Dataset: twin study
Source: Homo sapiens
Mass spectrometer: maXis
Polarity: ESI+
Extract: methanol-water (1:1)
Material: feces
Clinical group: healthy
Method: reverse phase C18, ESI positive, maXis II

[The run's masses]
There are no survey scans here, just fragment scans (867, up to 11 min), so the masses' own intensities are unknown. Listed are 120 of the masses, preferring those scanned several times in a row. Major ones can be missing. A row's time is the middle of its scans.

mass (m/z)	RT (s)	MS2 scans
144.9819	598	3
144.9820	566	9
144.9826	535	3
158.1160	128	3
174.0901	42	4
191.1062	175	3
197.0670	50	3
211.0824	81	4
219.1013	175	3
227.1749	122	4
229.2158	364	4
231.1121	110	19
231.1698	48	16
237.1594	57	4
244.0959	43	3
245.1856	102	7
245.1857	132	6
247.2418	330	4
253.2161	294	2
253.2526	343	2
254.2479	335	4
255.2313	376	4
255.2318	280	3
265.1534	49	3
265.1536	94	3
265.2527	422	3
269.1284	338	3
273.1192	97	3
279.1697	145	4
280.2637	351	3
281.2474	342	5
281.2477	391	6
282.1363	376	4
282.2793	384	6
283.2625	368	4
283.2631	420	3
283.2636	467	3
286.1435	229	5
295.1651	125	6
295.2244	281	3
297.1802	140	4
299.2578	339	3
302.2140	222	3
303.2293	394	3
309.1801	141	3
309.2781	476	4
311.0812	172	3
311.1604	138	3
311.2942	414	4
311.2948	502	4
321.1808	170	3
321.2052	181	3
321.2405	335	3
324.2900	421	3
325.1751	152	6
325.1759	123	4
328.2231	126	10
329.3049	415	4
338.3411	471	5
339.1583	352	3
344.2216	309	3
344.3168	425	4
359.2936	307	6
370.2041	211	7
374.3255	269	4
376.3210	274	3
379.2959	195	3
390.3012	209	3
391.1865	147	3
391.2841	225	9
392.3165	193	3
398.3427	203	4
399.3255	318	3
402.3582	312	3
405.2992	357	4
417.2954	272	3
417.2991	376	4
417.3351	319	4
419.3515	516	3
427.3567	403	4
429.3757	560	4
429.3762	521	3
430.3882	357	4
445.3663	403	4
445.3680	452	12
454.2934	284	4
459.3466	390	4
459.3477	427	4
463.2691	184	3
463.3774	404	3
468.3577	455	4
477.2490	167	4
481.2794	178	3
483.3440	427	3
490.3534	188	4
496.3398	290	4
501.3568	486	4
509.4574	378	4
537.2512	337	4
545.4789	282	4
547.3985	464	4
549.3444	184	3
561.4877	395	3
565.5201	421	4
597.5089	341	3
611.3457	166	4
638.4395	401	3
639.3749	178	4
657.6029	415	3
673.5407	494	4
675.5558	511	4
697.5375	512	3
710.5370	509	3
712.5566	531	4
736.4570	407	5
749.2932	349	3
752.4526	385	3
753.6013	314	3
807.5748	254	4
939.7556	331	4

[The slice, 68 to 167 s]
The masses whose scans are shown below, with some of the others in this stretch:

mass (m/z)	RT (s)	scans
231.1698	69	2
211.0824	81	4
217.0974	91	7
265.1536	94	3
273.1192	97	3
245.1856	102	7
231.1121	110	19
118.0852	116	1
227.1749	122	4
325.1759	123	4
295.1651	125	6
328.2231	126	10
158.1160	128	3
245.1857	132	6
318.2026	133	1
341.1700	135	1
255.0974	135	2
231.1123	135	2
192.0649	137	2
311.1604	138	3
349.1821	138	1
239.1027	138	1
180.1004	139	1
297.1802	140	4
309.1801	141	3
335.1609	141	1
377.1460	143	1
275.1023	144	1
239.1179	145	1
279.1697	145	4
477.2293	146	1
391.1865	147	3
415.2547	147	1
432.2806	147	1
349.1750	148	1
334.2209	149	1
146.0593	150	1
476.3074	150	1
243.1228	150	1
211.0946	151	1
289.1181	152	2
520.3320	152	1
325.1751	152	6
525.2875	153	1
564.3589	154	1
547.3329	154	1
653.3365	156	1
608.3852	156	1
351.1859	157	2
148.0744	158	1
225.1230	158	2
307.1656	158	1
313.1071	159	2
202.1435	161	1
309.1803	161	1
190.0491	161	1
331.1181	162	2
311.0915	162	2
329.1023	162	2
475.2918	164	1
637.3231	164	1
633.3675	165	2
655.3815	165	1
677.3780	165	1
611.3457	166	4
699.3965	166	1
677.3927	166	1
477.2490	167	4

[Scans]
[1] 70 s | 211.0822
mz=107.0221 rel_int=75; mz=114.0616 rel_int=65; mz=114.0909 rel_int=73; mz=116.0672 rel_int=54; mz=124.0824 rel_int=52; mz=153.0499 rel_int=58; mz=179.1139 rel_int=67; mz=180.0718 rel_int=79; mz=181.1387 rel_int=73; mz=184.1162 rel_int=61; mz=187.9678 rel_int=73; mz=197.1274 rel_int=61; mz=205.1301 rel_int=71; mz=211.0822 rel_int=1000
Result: The ion is C8H11N4O3+. This scan alone may not settle the call.

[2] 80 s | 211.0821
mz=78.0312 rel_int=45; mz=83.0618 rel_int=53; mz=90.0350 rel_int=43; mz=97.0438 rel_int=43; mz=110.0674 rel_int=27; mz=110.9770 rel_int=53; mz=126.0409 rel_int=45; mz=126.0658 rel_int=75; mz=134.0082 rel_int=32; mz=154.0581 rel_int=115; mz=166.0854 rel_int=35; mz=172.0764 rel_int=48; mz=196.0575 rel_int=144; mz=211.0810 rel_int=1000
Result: Tentatively 1,3,7-trimethyluric acid, Cn1c(=O)c2c(nc(O)n2C)n(C)c1=O or a related isomer (C8H10N4O3, [M+H]+).

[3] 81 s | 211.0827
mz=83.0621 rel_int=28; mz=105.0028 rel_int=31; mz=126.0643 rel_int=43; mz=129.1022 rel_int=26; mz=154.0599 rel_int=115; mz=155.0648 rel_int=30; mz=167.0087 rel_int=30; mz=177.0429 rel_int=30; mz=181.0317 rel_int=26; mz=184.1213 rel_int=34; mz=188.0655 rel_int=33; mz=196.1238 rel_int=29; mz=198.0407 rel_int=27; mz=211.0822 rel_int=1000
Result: [M+H]+ of C8H10N4O3; best candidate, uncertain: 1,3,7-trimethyluric acid, Cn1c(=O)c2c(nc(O)n2C)n(C)c1=O.

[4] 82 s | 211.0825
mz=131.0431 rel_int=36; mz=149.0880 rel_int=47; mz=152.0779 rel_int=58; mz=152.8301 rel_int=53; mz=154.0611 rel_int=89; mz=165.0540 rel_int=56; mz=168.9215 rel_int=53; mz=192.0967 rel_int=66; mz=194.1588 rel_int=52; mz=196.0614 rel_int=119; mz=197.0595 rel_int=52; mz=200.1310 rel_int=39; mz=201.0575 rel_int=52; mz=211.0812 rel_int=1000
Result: Best ion formula, uncertain: C8H11N4O3+.

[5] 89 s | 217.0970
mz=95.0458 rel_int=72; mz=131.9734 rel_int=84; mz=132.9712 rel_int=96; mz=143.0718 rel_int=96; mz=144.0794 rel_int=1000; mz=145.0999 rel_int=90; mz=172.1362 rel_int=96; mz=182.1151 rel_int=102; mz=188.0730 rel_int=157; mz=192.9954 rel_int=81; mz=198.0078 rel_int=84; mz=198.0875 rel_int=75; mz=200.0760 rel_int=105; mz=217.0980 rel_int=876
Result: Low-mass fragments fit 145.0999 C11H13+. Candidate ion formulas, none certain: C12H13N2O2+, score 0.20.

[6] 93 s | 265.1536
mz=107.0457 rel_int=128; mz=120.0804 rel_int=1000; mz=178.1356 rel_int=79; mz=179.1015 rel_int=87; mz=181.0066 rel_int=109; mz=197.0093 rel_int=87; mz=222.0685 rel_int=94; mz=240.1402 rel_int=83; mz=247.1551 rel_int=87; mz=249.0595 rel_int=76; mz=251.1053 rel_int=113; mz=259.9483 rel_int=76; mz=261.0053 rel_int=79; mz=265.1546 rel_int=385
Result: Likely formula C14H20N2O3 ([M+H]+, ion C14H21N2O3+). This scan alone may not settle the call. Confidence 0.92.
Candidates for C14H20N2O3 [M+H]+, with the chance of each: Phenylalanylvaline, CC(C)C(NC(=O)C(N)Cc1ccccc1)C(=O)O: 18% | none of these: 82%
Annotated peaks: 265.1546: C14H21N2O3+ precursor | 120.0804: C8H10N+ | 107.0457: C2H7N2O3+

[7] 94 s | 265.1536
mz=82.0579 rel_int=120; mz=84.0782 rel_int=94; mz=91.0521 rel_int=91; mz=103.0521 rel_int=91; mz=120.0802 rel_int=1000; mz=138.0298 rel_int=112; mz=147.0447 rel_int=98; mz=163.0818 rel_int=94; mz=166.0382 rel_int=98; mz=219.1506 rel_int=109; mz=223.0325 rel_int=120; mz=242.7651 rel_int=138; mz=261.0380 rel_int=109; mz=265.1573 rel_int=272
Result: Tentatively Phenylalanylvaline, CC(C)C(NC(=O)C(N)Cc1ccccc1)C(=O)O or a related isomer (C14H20N2O3, [M+H]+). This scan alone may not settle the call. Confidence 0.55.
Candidates for C14H20N2O3 [M+H]+, with the chance of each: Phenylalanylvaline, CC(C)C(NC(=O)C(N)Cc1ccccc1)C(=O)O: 33% | none of these: 67%
Annotated peaks: 138.0298: C7H6O3+• | 120.0802: C8H10N+

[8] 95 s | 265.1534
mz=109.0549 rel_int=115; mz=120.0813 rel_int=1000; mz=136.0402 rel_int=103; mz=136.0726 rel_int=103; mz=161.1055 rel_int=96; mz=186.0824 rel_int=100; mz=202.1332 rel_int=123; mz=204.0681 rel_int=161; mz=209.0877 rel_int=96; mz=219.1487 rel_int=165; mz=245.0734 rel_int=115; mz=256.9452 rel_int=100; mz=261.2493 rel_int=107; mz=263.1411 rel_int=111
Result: Low-mass fragments fit 120.0813 C8H10N+. Commonly read as 120.0813 (phenylalanine immonium), though other structures fit. Candidate ion formulas, none certain: C14H21N2O3+, score 0.39.

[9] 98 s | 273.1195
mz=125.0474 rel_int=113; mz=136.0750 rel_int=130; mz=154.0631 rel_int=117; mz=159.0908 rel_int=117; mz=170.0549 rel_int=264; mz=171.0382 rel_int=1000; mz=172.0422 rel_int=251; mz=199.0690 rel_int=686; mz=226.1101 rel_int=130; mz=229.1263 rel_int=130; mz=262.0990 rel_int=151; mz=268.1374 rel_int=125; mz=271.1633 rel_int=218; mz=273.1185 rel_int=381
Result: Low-mass fragments fit 170.0549 C6H8N3O3+, 159.0908 C10H11N2+.

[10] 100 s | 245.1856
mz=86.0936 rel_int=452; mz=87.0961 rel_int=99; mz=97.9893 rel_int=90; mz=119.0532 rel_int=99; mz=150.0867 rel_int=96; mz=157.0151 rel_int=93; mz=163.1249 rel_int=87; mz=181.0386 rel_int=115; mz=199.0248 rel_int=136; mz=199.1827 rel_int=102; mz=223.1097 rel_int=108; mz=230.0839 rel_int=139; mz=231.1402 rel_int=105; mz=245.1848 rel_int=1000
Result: The ion is C12H25N2O3+. This scan alone may not settle the call.

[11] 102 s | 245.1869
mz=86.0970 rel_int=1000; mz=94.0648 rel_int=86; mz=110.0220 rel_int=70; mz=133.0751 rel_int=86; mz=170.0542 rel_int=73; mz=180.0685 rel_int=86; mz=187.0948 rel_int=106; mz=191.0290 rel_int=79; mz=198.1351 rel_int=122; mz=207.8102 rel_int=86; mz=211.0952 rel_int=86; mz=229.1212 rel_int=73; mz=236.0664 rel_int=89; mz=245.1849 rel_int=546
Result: Likely formula C12H24N2O3 ([M+H]+, ion C12H25N2O3+). Confidence 0.92. Likely class: Carboxylic acids and derivatives. This scan alone may not settle the call.
Candidates for C12H24N2O3 [M+H]+, with the chance of each: Leucylleucine, CC(C)CC(N)C(=O)NC(CC(C)C)C(=O)O: 20% | H-Leu-Ile-OH, CCC(C)C(NC(=O)C(N)CC(C)C)C(=O)O: 9% | none of these: 71%
Annotated peaks: 245.1849: C12H25N2O3+ precursor | 133.0751: C8H9N2+ | 94.0648: C6H8N+ | 86.0970: C5H12N+

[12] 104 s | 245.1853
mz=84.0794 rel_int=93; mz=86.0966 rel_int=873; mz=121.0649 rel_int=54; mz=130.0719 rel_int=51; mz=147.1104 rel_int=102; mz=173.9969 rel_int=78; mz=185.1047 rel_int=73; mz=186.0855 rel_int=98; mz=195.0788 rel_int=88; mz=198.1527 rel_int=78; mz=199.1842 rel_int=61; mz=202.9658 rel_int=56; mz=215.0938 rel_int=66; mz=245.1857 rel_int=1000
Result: Likely formula C12H24N2O3 ([M+H]+, ion C12H25N2O3+). Confidence 0.87.
Annotated peaks: 245.1857: C12H25N2O3+ precursor | 121.0649: C8H9O+ | 86.0966: C5H12N+ | 84.0794: C5H10N+

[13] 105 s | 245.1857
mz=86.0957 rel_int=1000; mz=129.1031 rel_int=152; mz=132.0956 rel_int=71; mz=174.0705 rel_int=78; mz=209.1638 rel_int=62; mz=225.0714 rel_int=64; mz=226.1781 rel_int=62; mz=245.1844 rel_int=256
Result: Likely formula C12H24N2O3 ([M+H]+, ion C12H25N2O3+). Confidence 0.84.
Candidates for C12H24N2O3 [M+H]+, with the chance of each: H-Leu-Ile-OH, CCC(C)C(NC(=O)C(N)CC(C)C)C(=O)O: 20% | Leucylleucine, CC(C)CC(N)C(=O)NC(CC(C)C)C(=O)O: 3% | none of these: 77%
Annotated peaks: 245.1844: C12H25N2O3+ precursor | 209.1638: C12H21N2O+ (loss of 2 H2O) | 86.0957: C5H12N+

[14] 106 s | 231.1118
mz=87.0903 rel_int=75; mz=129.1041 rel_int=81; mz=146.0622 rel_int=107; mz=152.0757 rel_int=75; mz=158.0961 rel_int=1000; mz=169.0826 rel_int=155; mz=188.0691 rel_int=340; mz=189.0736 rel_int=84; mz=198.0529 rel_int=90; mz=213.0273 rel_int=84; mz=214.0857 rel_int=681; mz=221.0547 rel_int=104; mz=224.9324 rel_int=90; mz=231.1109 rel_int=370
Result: Likely Tetrahydroharman-3-carboxylic acid, CC1NC(C(=O)O)Cc2c1[nH]c1ccccc21 (C13H14N2O2, [M+H]+). This scan alone may not settle the call. Confidence 0.77.
Candidates for C13H14N2O2 [M+H]+, with the chance of each: Tetrahydroharman-3-carboxylic acid, CC1NC(C(=O)O)Cc2c1[nH]c1ccccc21: 77% | none of these: 23%
Annotated peaks: 231.1109: C13H15N2O2+ precursor | 214.0857: C13H12NO2+ (loss of NH3) | 188.0691: C11H10NO2+ (loss of C2H5N) | 158.0961: C11H12N+ (loss of C2H3NO2)

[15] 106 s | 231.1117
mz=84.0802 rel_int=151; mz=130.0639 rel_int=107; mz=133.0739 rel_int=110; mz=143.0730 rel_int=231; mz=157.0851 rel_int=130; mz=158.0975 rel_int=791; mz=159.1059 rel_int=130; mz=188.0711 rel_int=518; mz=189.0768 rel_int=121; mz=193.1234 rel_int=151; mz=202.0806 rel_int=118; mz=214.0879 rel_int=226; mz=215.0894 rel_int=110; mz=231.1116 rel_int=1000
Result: The ion is C13H15N2O2+.

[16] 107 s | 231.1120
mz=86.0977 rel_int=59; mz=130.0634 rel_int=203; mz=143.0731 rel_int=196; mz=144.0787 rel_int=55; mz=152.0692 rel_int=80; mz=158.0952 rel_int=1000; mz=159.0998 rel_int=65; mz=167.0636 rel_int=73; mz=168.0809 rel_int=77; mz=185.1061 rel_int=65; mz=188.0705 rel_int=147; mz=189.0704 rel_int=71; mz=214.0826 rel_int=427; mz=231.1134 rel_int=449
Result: Likely Tetrahydroharman-3-carboxylic acid, CC1NC(C(=O)O)Cc2c1[nH]c1ccccc21 (C13H14N2O2, [M+H]+). Confidence 0.77. Likely class: Harmala alkaloids. This scan alone may not settle the call.
Candidates for C13H14N2O2 [M+H]+, with the chance of each: Tetrahydroharman-3-carboxylic acid, CC1NC(C(=O)O)Cc2c1[nH]c1ccccc21: 77% | none of these: 23%
Annotated peaks: 231.1134: C13H15N2O2+ precursor | 188.0705: C11H10NO2+ (loss of C2H5N) | 185.1061: C12H13N2+ (loss of CH2O2) | 168.0809: C12H10N+ (loss of CH5NO2) | 158.0952: C11H12N+ (loss of C2H3NO2) | 152.0692: C8H10NO2+ (loss of C5H5N) | 143.0731: C10H9N+•

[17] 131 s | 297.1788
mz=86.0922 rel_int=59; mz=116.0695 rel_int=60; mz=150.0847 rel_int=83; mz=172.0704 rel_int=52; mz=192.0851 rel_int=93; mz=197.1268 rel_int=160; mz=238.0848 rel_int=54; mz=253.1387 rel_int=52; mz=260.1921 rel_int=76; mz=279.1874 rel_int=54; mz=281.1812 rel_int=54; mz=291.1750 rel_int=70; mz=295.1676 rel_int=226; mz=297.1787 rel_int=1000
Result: Best ion formula, uncertain: C15H25N2O4+. This scan alone may not settle the call.

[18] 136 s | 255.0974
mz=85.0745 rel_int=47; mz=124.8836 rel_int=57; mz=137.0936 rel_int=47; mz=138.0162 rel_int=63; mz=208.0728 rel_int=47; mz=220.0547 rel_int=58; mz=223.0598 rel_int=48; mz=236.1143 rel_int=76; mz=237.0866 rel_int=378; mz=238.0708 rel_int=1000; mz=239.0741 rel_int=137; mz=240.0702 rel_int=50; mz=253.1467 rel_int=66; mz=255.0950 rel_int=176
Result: The ion is C11H15N2O5+. This scan alone may not settle the call. Confidence 0.96.
Annotated peaks: 255.0950: C11H15N2O5+ precursor | 238.0708: C11H12NO5+ (loss of NH3) | 237.0866: C11H13N2O4+ (loss of H2O)

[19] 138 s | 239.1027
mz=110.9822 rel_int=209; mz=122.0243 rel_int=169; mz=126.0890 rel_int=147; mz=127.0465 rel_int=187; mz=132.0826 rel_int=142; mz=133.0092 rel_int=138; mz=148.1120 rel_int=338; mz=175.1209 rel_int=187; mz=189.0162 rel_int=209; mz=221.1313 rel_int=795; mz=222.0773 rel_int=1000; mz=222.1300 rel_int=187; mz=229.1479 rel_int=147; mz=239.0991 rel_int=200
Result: Best ion formula, uncertain: C11H15N2O4+. Much of the strong signal is not assigned to this ion.

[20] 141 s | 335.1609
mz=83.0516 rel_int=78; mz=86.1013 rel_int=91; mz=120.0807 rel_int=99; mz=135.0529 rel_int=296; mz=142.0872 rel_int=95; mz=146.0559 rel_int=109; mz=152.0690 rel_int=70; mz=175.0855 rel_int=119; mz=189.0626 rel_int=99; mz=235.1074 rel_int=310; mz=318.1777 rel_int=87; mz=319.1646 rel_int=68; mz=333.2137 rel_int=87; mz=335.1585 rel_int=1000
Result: Best ion formula, uncertain: C17H23N2O5+. This scan alone may not settle the call.

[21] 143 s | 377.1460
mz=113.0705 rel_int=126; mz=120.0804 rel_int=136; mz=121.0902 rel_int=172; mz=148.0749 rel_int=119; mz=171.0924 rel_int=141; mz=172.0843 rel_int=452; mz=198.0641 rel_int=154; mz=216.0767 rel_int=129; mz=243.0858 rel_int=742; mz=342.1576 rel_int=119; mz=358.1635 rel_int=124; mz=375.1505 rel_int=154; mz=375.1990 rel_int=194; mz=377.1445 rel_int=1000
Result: [M+H]+ of C17H20N4O6; best candidate, uncertain: Riboflavin, Cc1cc2nc3c(=O)[nH]c(=O)nc-3n(CC(O)C(O)C(O)CO)c2cc1C. Confidence 0.58.
Candidates for C17H20N4O6 [M+H]+, with the chance of each: Riboflavin, Cc1cc2nc3c(=O)[nH]c(=O)nc-3n(CC(O)C(O)C(O)CO)c2cc1C: 58% | Cc1ccc2c(nc3c(=O)[nH]c(=O)nc-3n2CC(O)C(O)C(O)CO)c1C: 13% | Cc1ccc2nc3c(=O)[nH]c(=O)nc-3n(CC(O)C(O)C(O)CO)c2c1C: 4% | none of these: 25%
Annotated peaks: 377.1445: C17H21N4O6+ precursor | 216.0767: C11H10N3O2+ | 198.0641: C8H10N2O4+• | 148.0749: C9H10NO+ | 120.0804: C8H10N+ | 113.0705: C5H9N2O+

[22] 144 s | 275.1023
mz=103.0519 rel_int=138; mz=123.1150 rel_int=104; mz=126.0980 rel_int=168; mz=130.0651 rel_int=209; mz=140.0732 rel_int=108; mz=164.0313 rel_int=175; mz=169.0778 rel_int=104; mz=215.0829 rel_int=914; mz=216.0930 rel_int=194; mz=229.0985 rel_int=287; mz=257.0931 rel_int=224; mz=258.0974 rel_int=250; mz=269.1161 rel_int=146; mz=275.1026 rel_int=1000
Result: Best ion formula, uncertain: C14H15N2O4+. This scan alone may not settle the call.

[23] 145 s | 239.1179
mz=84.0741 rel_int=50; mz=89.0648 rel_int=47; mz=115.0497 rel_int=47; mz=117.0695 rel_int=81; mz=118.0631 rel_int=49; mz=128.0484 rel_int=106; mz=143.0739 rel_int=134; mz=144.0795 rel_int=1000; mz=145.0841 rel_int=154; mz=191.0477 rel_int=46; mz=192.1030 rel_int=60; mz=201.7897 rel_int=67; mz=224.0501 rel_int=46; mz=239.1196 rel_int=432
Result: Best ion formula, uncertain: C15H15N2O+. This scan alone may not settle the call. Confidence 0.79.
Annotated peaks: 239.1196: C15H15N2O+ precursor | 144.0795: C10H10N+ (loss of C5H5NO) | 128.0484: C9H6N+ | 117.0695: C9H9+

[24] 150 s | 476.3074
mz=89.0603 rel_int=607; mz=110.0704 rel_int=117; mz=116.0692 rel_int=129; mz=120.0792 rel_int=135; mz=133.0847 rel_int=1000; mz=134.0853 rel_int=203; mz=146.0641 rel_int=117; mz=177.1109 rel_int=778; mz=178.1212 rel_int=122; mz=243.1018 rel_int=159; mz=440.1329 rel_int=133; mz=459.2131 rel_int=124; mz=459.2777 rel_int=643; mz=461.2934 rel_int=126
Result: Likely decaethylene glycol, OCCOCCOCCOCCOCCOCCOCCOCCOCCOCCO (C20H42O11, [M+NH4]+). Confidence 0.83.
Candidates for C20H42O11 [M+NH4]+, with the chance of each: decaethylene glycol, OCCOCCOCCOCCOCCOCCOCCOCCOCCOCCO: 83% | none of these: 17%
Annotated peaks: 459.2777: C20H43O11+ (loss of NH3) | 243.1018: C15H15O3+ | 178.1212: C11H16NO+ | 177.1109: C8H17O4+ | 133.0847: C6H13O3+ | 89.0603: C4H9O2+

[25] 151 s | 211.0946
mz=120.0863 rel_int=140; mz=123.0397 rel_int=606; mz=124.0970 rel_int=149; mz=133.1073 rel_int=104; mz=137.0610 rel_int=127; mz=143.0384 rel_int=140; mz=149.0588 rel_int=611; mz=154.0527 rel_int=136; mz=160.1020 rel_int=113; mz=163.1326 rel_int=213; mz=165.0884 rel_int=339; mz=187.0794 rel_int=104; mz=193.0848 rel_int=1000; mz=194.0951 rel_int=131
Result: Best ion formula, uncertain: C9H16NaO4+. This ion alone may not settle the call.

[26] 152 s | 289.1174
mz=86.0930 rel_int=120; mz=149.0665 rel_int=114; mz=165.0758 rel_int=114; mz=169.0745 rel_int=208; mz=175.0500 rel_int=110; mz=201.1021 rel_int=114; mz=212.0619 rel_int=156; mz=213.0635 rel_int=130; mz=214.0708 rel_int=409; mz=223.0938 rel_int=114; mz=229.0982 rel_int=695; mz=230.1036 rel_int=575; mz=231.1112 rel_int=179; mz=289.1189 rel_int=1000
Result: Best ion formula, uncertain: C15H17N2O4+. This scan alone may not settle the call.

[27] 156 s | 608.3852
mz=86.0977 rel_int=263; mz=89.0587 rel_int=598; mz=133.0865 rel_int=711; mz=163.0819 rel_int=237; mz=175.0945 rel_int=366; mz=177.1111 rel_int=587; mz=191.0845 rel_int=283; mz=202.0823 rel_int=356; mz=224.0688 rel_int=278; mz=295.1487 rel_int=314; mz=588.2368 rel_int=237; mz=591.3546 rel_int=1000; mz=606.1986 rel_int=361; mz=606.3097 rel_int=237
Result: Best ion formula, uncertain: C26H58NO14+. Confidence 0.75.
Annotated peaks: 591.3546: C26H55O14+ (loss of NH3) | 295.1487: C23H19+ | 224.0688: C14H10NO2+ | 191.0845: C15H11+ | 177.1111: C8H17O4+ | 133.0865: C6H13O3+ | 89.0587: C4H9O2+

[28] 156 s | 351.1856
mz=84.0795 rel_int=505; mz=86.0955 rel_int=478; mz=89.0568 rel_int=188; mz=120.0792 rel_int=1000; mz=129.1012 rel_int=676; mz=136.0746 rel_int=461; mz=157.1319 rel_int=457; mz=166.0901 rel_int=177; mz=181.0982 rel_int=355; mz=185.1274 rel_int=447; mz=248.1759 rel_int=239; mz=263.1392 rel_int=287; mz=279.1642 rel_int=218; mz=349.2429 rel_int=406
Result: Low-mass fragments fit 86.0955 C5H12N+, 84.0795 C5H10N+. Commonly read as 86.0955 (leucine or isoleucine immonium), 84.0795 (lysine or pipecolate immonium), though other structures fit.

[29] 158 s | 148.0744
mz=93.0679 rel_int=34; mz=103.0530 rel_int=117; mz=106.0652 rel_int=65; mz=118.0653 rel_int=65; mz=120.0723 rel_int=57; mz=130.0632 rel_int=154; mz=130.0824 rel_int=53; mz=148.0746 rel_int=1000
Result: Best ion formula, uncertain: C9H10NO+. This scan alone may not settle the call.

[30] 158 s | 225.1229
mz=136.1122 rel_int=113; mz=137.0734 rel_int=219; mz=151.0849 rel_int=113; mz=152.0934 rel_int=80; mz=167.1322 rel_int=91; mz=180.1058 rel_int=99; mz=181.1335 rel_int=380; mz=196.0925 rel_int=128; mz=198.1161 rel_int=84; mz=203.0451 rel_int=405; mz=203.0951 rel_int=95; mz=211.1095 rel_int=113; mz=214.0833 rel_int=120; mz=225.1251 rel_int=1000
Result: Mass differences fit CO2 to 181.1335. Low-mass fragments fit 136.1122 C9H14N+.

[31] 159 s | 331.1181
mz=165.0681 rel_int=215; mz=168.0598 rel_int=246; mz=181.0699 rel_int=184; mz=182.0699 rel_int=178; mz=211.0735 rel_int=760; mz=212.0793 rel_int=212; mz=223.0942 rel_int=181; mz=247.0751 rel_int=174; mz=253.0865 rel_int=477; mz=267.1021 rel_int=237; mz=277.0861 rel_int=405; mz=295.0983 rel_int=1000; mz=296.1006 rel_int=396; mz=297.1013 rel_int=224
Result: Likely formula C18H18O6 ([M+H]+, ion C18H19O6+).

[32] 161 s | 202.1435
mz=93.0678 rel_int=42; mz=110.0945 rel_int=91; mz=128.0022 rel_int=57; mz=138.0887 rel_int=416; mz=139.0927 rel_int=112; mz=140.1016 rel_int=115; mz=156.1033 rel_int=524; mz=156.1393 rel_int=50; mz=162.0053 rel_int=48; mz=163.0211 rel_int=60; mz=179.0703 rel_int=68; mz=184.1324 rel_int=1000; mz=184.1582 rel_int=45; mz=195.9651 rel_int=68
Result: The ion is C10H20NO3+. This scan alone may not settle the call.

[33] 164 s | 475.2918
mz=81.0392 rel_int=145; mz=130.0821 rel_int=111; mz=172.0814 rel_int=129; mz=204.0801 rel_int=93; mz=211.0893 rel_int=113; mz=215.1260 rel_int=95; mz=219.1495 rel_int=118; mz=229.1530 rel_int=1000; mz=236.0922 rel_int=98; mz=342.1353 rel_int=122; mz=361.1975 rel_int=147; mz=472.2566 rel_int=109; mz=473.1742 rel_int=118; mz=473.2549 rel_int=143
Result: Best ion formula, uncertain: C25H39N4O5+. Confidence 0.81.
Annotated peaks: 236.0922: C12H14NO4+ | 229.1530: C11H21N2O3+ | 219.1495: C13H19N2O+ | 204.0801: C15H10N+

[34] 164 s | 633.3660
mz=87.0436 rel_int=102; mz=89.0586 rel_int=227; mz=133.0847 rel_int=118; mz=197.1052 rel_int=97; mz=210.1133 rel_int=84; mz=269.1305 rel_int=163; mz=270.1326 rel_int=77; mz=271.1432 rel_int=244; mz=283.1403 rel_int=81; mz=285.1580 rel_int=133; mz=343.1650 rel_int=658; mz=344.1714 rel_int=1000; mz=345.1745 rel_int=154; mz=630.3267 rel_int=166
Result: Low-mass fragments fit 89.0586 C4H9O2+, 87.0436 C4H7O2+. Commonly read as 89.0586 (polyethylene glycol unit), though other structures fit.

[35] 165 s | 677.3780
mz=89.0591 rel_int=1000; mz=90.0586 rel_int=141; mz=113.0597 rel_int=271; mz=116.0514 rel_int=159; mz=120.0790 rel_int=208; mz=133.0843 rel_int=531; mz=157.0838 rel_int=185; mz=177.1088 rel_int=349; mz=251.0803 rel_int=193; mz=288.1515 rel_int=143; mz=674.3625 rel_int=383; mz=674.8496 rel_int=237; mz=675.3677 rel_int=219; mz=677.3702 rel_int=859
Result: Low-mass fragments fit 113.0597 C6H9O2+, 89.0591 C4H9O2+. Commonly read as 89.0591 (polyethylene glycol unit), though other structures fit.

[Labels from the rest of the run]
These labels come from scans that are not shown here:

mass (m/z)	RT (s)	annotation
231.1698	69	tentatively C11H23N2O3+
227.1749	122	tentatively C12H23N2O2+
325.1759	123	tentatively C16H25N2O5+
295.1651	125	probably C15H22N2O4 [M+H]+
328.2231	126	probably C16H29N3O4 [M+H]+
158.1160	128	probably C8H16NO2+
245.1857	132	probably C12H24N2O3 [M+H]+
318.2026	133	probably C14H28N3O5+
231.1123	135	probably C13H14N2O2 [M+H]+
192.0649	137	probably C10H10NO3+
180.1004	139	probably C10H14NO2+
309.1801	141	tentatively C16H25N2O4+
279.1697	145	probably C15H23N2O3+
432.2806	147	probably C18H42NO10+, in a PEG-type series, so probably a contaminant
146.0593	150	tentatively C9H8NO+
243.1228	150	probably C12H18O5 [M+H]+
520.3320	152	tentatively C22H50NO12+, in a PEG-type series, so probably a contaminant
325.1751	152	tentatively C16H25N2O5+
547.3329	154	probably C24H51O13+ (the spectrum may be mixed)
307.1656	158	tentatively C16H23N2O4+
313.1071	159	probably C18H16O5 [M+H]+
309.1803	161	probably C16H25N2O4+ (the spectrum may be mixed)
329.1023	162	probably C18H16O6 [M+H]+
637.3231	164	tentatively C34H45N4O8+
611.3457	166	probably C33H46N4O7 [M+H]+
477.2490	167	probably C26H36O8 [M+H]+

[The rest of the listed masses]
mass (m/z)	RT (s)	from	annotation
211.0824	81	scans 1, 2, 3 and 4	tentatively 1,3,7-trimethyluric acid or an isomer, C8H10N4O3 [M+H]+
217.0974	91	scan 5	unassigned
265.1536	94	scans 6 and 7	tentatively Phenylalanylvaline or an isomer, C14H20N2O3 [M+H]+
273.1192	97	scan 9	unassigned
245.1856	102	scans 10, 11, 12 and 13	probably C12H24N2O3 [M+H]+
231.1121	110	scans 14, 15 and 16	likely Tetrahydroharman-3-carboxylic acid, C13H14N2O2 [M+H]+
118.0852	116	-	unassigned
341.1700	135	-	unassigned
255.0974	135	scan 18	probably C11H15N2O5+
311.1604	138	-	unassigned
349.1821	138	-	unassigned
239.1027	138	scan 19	tentatively C11H15N2O4+ (the spectrum may be mixed)
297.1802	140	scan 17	tentatively C15H25N2O4+
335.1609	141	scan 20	tentatively C17H23N2O5+
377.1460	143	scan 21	tentatively Riboflavin, C17H20N4O6 [M+H]+
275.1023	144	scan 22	tentatively C14H15N2O4+
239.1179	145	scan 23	tentatively C15H15N2O+
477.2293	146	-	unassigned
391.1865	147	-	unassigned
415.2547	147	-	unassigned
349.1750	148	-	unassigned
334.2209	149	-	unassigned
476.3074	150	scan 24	likely decaethylene glycol, C20H42O11 [M+NH4]+, usually a lab contaminant
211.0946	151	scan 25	tentatively C9H16NaO4+
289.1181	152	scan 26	tentatively C15H17N2O4+
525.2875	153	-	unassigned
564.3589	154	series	probably a PEG-type polymer or detergent, in a series 44.026 Da apart in neutral mass
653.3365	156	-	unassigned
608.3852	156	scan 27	tentatively C26H58NO14+, in a PEG-type series, so probably a contaminant
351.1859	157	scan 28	unassigned
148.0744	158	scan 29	tentatively C9H10NO+
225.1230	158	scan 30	unassigned
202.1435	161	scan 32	probably C10H20NO3+
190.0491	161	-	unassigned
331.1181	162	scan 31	probably C18H18O6 [M+H]+
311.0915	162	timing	probably [M+H-H2O]+ of the molecule that gives 329.1023 (C18H16O6)
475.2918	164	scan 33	tentatively C25H39N4O5+
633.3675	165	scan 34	unassigned
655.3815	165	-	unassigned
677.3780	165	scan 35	unassigned
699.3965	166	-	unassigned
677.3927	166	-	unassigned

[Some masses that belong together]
- At 162 s, 2 masses probably come from one molecule, C18H16O6: 329.1023 [M+H]+ and 311.0915 [M+H-H2O]+.